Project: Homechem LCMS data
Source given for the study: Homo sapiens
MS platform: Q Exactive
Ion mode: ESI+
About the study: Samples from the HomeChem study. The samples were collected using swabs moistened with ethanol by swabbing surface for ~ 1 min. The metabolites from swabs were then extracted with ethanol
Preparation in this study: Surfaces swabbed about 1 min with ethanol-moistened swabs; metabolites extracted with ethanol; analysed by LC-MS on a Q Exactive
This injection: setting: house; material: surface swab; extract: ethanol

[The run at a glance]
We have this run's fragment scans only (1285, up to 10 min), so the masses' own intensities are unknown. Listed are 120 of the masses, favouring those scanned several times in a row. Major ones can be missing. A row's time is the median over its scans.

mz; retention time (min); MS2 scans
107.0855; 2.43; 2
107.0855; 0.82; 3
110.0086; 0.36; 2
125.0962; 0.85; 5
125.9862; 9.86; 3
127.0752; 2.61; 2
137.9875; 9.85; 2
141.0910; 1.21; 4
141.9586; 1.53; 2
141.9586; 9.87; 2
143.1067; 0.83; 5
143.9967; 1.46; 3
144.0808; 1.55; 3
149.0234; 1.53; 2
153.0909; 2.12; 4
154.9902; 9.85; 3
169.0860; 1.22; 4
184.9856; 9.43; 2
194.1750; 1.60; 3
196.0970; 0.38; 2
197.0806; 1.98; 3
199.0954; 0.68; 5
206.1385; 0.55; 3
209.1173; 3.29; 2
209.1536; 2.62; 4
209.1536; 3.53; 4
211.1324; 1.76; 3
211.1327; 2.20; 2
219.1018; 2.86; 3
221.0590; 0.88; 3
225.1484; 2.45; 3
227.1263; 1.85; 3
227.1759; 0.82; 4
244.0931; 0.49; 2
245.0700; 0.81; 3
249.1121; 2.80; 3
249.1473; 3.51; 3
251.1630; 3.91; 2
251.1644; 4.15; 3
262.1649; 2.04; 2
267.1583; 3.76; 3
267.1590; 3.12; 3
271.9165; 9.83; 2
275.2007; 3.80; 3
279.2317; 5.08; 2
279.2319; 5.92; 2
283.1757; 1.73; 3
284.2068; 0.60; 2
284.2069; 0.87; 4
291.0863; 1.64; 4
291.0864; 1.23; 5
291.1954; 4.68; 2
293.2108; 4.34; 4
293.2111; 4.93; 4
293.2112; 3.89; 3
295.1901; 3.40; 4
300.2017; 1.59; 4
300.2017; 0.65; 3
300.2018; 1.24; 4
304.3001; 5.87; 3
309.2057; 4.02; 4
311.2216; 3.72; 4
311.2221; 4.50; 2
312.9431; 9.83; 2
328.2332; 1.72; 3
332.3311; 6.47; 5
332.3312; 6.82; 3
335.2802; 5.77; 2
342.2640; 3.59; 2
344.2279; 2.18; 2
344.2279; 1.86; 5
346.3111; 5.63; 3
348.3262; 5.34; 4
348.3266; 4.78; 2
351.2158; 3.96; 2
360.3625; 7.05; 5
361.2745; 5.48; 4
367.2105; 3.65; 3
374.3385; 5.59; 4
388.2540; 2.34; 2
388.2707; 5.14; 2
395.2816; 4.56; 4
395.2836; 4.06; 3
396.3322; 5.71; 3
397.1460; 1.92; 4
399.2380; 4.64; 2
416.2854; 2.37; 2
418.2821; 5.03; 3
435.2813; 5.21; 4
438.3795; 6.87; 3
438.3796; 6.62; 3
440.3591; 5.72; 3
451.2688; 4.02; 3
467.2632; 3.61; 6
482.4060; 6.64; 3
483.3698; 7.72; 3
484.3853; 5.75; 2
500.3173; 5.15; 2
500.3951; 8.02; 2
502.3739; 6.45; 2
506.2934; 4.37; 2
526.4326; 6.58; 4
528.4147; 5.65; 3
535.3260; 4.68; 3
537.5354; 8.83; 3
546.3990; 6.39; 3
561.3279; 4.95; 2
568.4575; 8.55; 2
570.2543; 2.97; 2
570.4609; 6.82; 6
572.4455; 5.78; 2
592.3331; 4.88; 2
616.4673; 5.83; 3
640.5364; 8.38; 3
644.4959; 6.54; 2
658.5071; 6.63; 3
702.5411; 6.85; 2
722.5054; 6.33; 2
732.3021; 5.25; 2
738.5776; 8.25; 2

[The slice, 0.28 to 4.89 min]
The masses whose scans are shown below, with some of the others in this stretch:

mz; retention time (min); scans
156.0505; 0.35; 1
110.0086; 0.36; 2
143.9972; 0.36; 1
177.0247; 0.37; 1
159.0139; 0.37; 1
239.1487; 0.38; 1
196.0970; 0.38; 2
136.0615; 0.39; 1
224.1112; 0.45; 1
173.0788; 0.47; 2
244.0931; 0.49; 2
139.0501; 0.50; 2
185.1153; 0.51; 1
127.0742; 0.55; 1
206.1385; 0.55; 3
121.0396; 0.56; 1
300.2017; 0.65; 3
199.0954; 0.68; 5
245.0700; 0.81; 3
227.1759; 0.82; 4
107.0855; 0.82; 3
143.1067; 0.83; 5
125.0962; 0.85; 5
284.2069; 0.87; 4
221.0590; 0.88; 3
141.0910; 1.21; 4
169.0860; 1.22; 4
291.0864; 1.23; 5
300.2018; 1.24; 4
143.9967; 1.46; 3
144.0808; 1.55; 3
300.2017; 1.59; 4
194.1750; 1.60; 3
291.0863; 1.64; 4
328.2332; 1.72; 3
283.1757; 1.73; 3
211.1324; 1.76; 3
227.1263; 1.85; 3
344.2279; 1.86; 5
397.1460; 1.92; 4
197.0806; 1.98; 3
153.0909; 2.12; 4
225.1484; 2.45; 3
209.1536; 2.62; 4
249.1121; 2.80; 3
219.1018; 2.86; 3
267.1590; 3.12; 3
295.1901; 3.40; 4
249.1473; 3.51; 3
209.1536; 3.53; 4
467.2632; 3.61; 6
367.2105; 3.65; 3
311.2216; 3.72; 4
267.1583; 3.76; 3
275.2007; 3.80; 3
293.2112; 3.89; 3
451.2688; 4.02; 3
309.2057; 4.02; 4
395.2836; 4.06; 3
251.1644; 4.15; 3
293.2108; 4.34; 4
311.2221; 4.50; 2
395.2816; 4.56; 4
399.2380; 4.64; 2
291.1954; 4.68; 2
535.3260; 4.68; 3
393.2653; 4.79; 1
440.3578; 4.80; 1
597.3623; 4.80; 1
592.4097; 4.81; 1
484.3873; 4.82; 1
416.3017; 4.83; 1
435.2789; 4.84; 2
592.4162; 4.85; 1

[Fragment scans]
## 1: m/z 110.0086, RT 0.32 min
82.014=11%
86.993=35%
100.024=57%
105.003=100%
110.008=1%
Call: Likely magnesium adduct ion: MgC3H4NO2+. (p = 0.96)

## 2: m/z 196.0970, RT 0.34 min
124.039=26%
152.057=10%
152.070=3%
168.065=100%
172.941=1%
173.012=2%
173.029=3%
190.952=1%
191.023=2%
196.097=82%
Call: Likely formula C10H14NO3 ([M]+, ion C10H14NO3+). (p = 0.84).
Ranked candidates for C10H14NO3 [M]+:
- 0.17 CCOC(=O)c1ccc[n+](CCO)c1 (in silico)
- 0.04 CCOC(=O)c1cc[n+](CCO)cc1 (in silico)
- 0.79 none of these
Fragment ions:
- 124.039 = C6H6NO2+
- 168.065 = C8H10NO3+
- 196.097 = C10H14NO3+ (precursor)

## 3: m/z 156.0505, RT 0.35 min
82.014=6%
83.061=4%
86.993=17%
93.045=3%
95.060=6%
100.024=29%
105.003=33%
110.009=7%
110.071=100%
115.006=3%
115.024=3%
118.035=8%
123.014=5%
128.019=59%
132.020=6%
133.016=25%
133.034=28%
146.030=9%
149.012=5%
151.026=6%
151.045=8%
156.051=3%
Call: Likely magnesium adduct ion: MgC5H10NO3+. (p = 0.58)

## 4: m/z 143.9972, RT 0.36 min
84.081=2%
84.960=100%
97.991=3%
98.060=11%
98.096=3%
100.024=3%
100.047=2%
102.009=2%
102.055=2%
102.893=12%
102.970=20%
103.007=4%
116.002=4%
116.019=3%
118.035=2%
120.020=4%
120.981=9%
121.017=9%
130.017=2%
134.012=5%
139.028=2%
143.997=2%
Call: Reads as inorganic or metal-containing ion. (p = 0.80)

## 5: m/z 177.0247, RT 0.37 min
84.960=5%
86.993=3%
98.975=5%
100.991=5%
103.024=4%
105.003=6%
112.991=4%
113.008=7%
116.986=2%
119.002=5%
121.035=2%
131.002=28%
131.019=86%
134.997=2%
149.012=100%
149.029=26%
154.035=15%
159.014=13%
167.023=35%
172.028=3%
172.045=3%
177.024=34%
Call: Neutral losses: H2O to 159.014, CO to 149.029, CH2O2 to 131.019. Formula: undetermined. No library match.

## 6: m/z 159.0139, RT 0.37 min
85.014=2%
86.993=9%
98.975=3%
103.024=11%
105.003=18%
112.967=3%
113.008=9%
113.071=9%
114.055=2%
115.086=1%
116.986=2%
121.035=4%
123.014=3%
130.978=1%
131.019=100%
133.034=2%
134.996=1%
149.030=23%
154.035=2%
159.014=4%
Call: Neutral losses: CO to 131.019. Formula: undetermined. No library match.

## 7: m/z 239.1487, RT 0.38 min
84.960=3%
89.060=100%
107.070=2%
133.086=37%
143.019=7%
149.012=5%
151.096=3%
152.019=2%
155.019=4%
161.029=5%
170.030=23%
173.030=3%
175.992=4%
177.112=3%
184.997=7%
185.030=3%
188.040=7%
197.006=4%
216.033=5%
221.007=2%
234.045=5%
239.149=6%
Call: Tentatively pentaethylene glycol, OCCOCCOCCOCCOCCO or a related isomer (C10H22O6, [M+H]+). (p = 0.58). Likely class: Organooxygen compounds.
Ranked candidates for C10H22O6 [M+H]+:
- 0.43 pentaethylene glycol, OCCOCCOCCOCCOCCO
- 0.57 none of these
Fragment ions:
- 89.060 = C4H9O2+
- 133.086 = C6H13O3+
- 239.149 = C10H23O6+ (precursor)

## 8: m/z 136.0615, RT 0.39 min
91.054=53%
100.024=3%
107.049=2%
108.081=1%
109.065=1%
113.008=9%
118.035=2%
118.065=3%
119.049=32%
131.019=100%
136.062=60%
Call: The ion is C5H6N5+. Some main peaks are unassigned, so the spectrum may be mixed.

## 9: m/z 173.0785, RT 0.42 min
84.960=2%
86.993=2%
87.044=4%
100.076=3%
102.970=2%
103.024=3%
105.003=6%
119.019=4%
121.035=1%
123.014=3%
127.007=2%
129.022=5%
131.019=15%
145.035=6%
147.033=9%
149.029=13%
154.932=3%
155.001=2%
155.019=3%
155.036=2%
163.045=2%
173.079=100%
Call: Tentative composition C6H14NaO4+. This ion alone may not settle the call.

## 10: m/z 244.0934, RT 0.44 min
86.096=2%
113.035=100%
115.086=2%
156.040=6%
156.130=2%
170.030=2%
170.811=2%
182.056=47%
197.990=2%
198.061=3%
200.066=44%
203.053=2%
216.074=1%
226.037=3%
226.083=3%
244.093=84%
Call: Tentative composition C9H14N3O5+. A better scan would help confirm this. (p = 0.65).
Fragment ions:
- 113.035 = C4H5N2O2+
- 156.040 = C5H6N3O3+
- 182.056 = C7H8N3O3+
- 200.066 = C7H10N3O4+
- 244.093 = C9H14N3O5+ (precursor)

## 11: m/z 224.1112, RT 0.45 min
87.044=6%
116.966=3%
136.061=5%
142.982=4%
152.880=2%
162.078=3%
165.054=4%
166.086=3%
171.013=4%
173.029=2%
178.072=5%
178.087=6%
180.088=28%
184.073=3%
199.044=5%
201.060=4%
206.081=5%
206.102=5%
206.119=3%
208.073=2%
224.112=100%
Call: Neutral losses: H2O to 206.102. By mass alone: 87.044 C4H7O2+. Formula: undetermined. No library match.

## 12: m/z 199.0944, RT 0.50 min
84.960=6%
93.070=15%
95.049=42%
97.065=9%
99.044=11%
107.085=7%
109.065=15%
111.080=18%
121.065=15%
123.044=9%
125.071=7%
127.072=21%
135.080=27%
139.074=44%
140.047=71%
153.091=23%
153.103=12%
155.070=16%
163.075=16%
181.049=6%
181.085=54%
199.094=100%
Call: Tentative composition C6H11N6O2+. A better scan would help confirm this.

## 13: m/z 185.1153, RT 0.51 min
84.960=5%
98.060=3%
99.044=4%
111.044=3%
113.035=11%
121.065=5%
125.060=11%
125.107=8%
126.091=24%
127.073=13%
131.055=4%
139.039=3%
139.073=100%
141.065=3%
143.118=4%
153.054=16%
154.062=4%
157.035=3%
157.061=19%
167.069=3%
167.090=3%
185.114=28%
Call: Tentative composition C6H13N6O+. A better scan would help confirm this. (p = 0.69).
Ranked candidates for C6H12N6O [M+H]+:
- 0.31 2-N-(ethoxymethyl)-1,3,5-triazine-2,4,6-triamine, CCOCNc1nc(N)nc(N)n1
- 0.69 none of these

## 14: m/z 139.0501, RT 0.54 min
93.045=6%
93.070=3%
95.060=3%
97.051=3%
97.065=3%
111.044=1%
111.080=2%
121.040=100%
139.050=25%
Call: [M+H]+ of C6H6N2O2, probably Urocanic acid, O=C(O)C=Cc1cnc[nH]1. (p = 0.79). Likely class: Azoles.
Ranked candidates for C6H6N2O2 [M+H]+:
- 0.79 Urocanic acid, O=C(O)C=Cc1cnc[nH]1
- 0.21 none of these
Fragment ions:
- 93.045 = C5H5N2+
- 121.040 = C6H5N2O+
- 139.050 = C6H7N2O2+ (precursor)

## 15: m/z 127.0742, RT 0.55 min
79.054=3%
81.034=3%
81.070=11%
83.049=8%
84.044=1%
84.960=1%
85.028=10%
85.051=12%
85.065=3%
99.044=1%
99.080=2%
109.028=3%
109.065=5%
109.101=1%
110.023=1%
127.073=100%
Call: Neutral losses: H2O to 109.065, C2H2O to 85.065, C3H6 to 85.028, C2H6O to 81.034. By mass alone: 109.065 C7H9O+, 99.080 C6H11O+, 99.044 C5H7O2+, 85.065 C5H9O+, 85.028 C4H5O2+, 83.049 C5H7O+, 81.070 C6H9+, 81.034 C5H5O+, 79.054 C6H7+. Formula: undetermined. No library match.

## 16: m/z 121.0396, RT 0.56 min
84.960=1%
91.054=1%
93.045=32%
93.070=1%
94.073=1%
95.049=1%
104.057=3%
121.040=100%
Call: Elutes with scan 14, and together they fit one molecule, C6H6N2O2, as [M+H]+ there and [M+H-H2O]+ here. So this ion is probably C6H5N2O+.
Fragment ions:
- 93.045 = C5H5N2+
- 121.040 = C6H5N2O+ (precursor)

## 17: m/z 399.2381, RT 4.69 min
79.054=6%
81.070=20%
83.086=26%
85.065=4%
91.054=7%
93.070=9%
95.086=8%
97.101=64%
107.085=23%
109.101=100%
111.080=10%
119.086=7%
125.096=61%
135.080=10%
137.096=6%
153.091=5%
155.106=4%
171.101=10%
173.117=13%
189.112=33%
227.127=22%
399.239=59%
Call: Likely formula C21H34O7 ([M+H]+, ion C21H35O7+). (p = 0.74).
Fragment ions:
- 79.054 = C6H7+
- 81.070 = C6H9+
- 83.086 = C6H11+
- 91.054 = C7H7+
- 93.070 = C7H9+
- 95.086 = C7H11+
- 97.101 = C7H13+
- 107.085 = C8H11+
- 109.101 = C8H13+
- 111.080 = C7H11O+
- 119.086 = C9H11+
- 125.096 = C8H13O+
- 135.080 = C9H11O+
- 137.096 = C9H13O+
- 153.091 = C9H13O2+
- 155.106 = C9H15O2+
- 171.101 = C9H15O3+
- 173.117 = C9H17O3+
- 189.112 = C9H17O4+
- 227.127 = C12H19O4+
- 399.239 = C21H35O7+ (precursor)

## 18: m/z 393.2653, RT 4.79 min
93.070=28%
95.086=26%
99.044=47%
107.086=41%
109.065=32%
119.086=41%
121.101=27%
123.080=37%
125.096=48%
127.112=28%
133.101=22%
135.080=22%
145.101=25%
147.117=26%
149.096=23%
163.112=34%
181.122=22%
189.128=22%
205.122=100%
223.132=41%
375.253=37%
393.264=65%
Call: Tentative composition C23H37O5+. (p = 0.79).
Fragment ions:
- 93.070 = C7H9+
- 95.086 = C7H11+
- 99.044 = C5H7O2+
- 107.086 = C8H11+
- 109.065 = C7H9O+
- 119.086 = C9H11+
- 121.101 = C9H13+
- 123.080 = C8H11O+
- 125.096 = C8H13O+
- 127.112 = C8H15O+
- 133.101 = C10H13+
- 135.080 = C9H11O+
- 145.101 = C11H13+
- 147.117 = C11H15+
- 149.096 = C10H13O+
- 163.112 = C11H15O+
- 181.122 = C11H17O2+
- 205.122 = C13H17O2+
- 223.132 = C13H19O3+
- 375.253 = C23H35O4+
- 393.264 = C23H37O5+ (precursor)

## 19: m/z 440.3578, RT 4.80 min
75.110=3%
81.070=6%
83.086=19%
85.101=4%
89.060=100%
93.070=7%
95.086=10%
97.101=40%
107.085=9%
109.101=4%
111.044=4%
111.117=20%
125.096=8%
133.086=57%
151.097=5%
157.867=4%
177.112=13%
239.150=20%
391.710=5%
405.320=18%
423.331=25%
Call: Likely formula C22H46O7 ([M+NH4]+, ion C22H50NO7+). (p = 0.90).
Ranked candidates for C22H46O7 [M+NH4]+:
- 0.21 OCCCCCCCCCCCCOCCOCCOCCOCCOCCO
- 0.05 CCCCCCCCCCC(O)COCCOCCOCCOCCOCCO
- 0.74 none of these
Fragment ions:
- 81.070 = C6H9+
- 83.086 = C6H11+
- 89.060 = C4H9O2+
- 93.070 = C7H9+
- 95.086 = C7H11+
- 97.101 = C7H13+
- 107.085 = C8H11+
- 109.101 = C8H13+
- 111.117 = C8H15+
- 125.096 = C8H13O+
- 133.086 = C6H13O3+
- 151.097 = C6H15O4+
- 177.112 = C8H17O4+
- 239.150 = C10H23O6+
- 405.320 = C22H45O6+
- 423.331 = C22H47O7+

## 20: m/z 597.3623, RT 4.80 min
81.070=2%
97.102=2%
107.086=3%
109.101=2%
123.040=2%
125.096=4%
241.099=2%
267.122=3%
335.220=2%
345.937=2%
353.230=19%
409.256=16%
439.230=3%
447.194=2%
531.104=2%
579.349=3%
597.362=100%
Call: Likely formula C30H54O10 ([M+Na]+, ion C30H54NaO10+). (p = 0.83).
Fragment ions:
- 81.070 = C6H9+
- 97.102 = C7H13+
- 107.086 = C8H11+
- 109.101 = C8H13+
- 125.096 = C8H13O+
- 267.122 = C14H19O5+
- 335.220 = C18H32NaO4+
- 353.230 = C18H34NaO5+
- 409.256 = C21H38NaO6+
- 439.230 = C21H36NaO8+
- 579.349 = C30H52NaO9+
- 597.362 = C30H54NaO10+ (precursor)

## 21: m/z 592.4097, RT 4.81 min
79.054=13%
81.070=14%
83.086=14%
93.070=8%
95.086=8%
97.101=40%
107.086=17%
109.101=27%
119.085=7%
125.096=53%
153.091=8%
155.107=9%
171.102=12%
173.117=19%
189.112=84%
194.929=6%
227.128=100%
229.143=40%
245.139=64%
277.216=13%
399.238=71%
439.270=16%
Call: By mass alone: 173.117 C9H17O3+, 171.102 C9H15O3+, 155.107 C9H15O2+, 125.096 C8H13O+, 119.085 C9H11+, 109.101 C8H13+, 107.086 C8H11+, 97.101 C7H13+, 95.086 C7H11+, 93.070 C7H9+, 83.086 C6H11+, 81.070 C6H9+, 79.054 C6H7+. Formula: undetermined. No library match.

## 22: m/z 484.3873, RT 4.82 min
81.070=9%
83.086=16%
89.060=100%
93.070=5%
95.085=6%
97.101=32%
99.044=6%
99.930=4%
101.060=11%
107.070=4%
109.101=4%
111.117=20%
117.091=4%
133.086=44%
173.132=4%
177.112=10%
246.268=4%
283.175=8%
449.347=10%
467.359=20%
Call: Formula candidates: C23H55N3O5P+, score 0.51. Under C23H55N3O5P+: assigned ions: 467.359 C23H52N2O5P+, 111.117 C8H15+, 109.101 C8H13+, 101.060 C5H9O2+, 99.044 C5H7O2+, 97.101 C7H13+, 95.085 C7H11+, 93.070 C7H9+, 83.086 C6H11+, 81.070 C6H9+. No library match.

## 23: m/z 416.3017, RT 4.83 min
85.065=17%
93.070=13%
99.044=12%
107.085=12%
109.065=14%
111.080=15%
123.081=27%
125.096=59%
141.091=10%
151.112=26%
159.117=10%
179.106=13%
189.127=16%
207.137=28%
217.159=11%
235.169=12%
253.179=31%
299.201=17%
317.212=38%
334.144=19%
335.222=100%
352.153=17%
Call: By mass alone: 159.117 C12H15+, 151.112 C10H15O+, 141.091 C8H13O2+, 125.096 C8H13O+, 123.081 C8H11O+, 111.080 C7H11O+, 109.065 C7H9O+, 107.085 C8H11+, 99.044 C5H7O2+, 93.070 C7H9+, 85.065 C5H9O+. Formula candidates: C22H42NO6+, score 0.26. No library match.

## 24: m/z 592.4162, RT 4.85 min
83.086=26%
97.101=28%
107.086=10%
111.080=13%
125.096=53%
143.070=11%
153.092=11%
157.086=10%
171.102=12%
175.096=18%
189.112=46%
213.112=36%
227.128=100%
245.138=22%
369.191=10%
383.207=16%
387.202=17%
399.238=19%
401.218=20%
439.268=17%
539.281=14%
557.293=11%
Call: By mass alone: 157.086 C8H13O3+, 143.070 C7H11O3+, 125.096 C8H13O+, 111.080 C7H11O+, 107.086 C8H11+, 97.101 C7H13+, 83.086 C6H11+. Formula: undetermined. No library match.

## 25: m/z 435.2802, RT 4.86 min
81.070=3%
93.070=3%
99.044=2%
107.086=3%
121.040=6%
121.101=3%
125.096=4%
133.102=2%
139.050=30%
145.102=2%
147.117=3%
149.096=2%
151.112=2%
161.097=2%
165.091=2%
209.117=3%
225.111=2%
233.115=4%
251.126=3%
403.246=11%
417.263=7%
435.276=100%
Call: By mass alone: 151.112 C10H15O+, 149.096 C10H13O+, 147.117 C11H15+, 145.102 C11H13+, 139.050 C6H7N2O2+, 133.102 C10H13+, 125.096 C8H13O+, 121.101 C9H13+, 107.086 C8H11+, 99.044 C5H7O2+, 93.070 C7H9+, 81.070 C6H9+. Formula: undetermined. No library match.

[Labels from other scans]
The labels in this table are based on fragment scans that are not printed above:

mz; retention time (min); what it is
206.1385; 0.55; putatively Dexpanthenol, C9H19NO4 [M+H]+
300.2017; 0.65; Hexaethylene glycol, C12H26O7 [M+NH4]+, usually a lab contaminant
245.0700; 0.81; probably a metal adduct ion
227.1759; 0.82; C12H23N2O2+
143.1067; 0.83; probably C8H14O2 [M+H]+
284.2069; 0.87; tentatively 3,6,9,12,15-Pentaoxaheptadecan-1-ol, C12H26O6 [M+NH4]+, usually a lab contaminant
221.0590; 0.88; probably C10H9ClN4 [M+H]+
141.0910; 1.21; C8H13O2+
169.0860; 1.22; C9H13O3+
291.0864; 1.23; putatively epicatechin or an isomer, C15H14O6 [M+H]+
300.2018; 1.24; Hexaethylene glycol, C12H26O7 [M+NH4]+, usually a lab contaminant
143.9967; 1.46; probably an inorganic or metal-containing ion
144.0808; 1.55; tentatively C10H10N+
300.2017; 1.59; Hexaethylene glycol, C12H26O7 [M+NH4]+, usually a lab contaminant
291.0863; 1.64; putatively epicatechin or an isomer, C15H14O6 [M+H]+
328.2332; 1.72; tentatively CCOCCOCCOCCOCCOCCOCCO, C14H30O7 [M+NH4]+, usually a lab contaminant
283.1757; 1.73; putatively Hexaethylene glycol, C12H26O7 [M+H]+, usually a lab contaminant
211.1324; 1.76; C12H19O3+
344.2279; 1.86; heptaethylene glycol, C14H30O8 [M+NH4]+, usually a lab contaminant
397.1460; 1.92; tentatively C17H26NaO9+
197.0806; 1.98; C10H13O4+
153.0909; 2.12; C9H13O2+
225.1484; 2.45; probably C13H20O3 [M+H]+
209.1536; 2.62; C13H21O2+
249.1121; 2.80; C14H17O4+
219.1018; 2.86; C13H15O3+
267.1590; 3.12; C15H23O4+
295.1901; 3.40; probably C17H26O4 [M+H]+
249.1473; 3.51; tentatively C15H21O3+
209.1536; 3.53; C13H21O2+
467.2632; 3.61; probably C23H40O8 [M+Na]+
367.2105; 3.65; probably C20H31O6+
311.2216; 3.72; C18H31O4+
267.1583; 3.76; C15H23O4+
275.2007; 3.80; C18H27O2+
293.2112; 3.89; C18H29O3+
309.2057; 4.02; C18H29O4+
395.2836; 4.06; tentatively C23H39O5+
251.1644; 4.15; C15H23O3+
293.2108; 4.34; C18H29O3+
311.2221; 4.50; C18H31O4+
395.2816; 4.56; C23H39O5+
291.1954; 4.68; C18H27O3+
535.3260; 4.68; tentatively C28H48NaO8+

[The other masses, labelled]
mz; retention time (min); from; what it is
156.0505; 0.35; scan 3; probably a magnesium adduct ion
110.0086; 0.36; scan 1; probably a magnesium adduct ion
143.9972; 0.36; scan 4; probably an inorganic or metal-containing ion
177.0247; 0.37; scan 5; unknown
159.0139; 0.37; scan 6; unknown
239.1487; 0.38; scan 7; tentatively pentaethylene glycol or an isomer, C10H22O6 [M+H]+, usually a lab contaminant
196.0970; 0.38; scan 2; probably C10H14NO3 [M]+
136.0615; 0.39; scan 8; probably C5H6N5+ (the spectrum may be mixed)
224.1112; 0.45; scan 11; unknown
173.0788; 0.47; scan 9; tentatively C6H14NaO4+
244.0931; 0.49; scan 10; tentatively C9H14N3O5+
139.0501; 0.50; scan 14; likely Urocanic acid, C6H6N2O2 [M+H]+
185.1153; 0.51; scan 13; tentatively C6H13N6O+
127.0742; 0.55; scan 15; unknown
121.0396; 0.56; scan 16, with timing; probably [M+H-H2O]+ of the molecule that gives 139.0501 (likely Urocanic acid)
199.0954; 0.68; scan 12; tentatively C6H11N6O2+
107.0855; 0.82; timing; probably [M+H-2H2O]+ of the molecule that gives 143.1067 (C8H14O2)
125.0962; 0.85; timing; probably [M+H-H2O]+ of the molecule that gives 143.1067 (C8H14O2)
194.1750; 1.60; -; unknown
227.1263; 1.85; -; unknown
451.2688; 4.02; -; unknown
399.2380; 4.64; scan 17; probably C21H34O7 [M+H]+
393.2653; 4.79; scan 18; tentatively C23H37O5+
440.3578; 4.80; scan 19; probably C22H46O7 [M+NH4]+
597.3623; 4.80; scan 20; probably C30H54O10 [M+Na]+
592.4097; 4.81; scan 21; unknown
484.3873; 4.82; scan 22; unknown
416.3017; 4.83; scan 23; unknown
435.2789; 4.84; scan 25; unknown
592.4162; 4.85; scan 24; unknown

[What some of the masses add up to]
- At 0.50 min, 2 masses probably come from one molecule, likely Urocanic acid (C6H6N2O2): 139.0501 [M+H]+ and 121.0396 [M+H-H2O]+.
- At 0.83 min, 3 masses probably come from one molecule, C8H14O2: 143.1067 [M+H]+, 125.0962 [M+H-H2O]+ and 107.0855 [M+H-2H2O]+.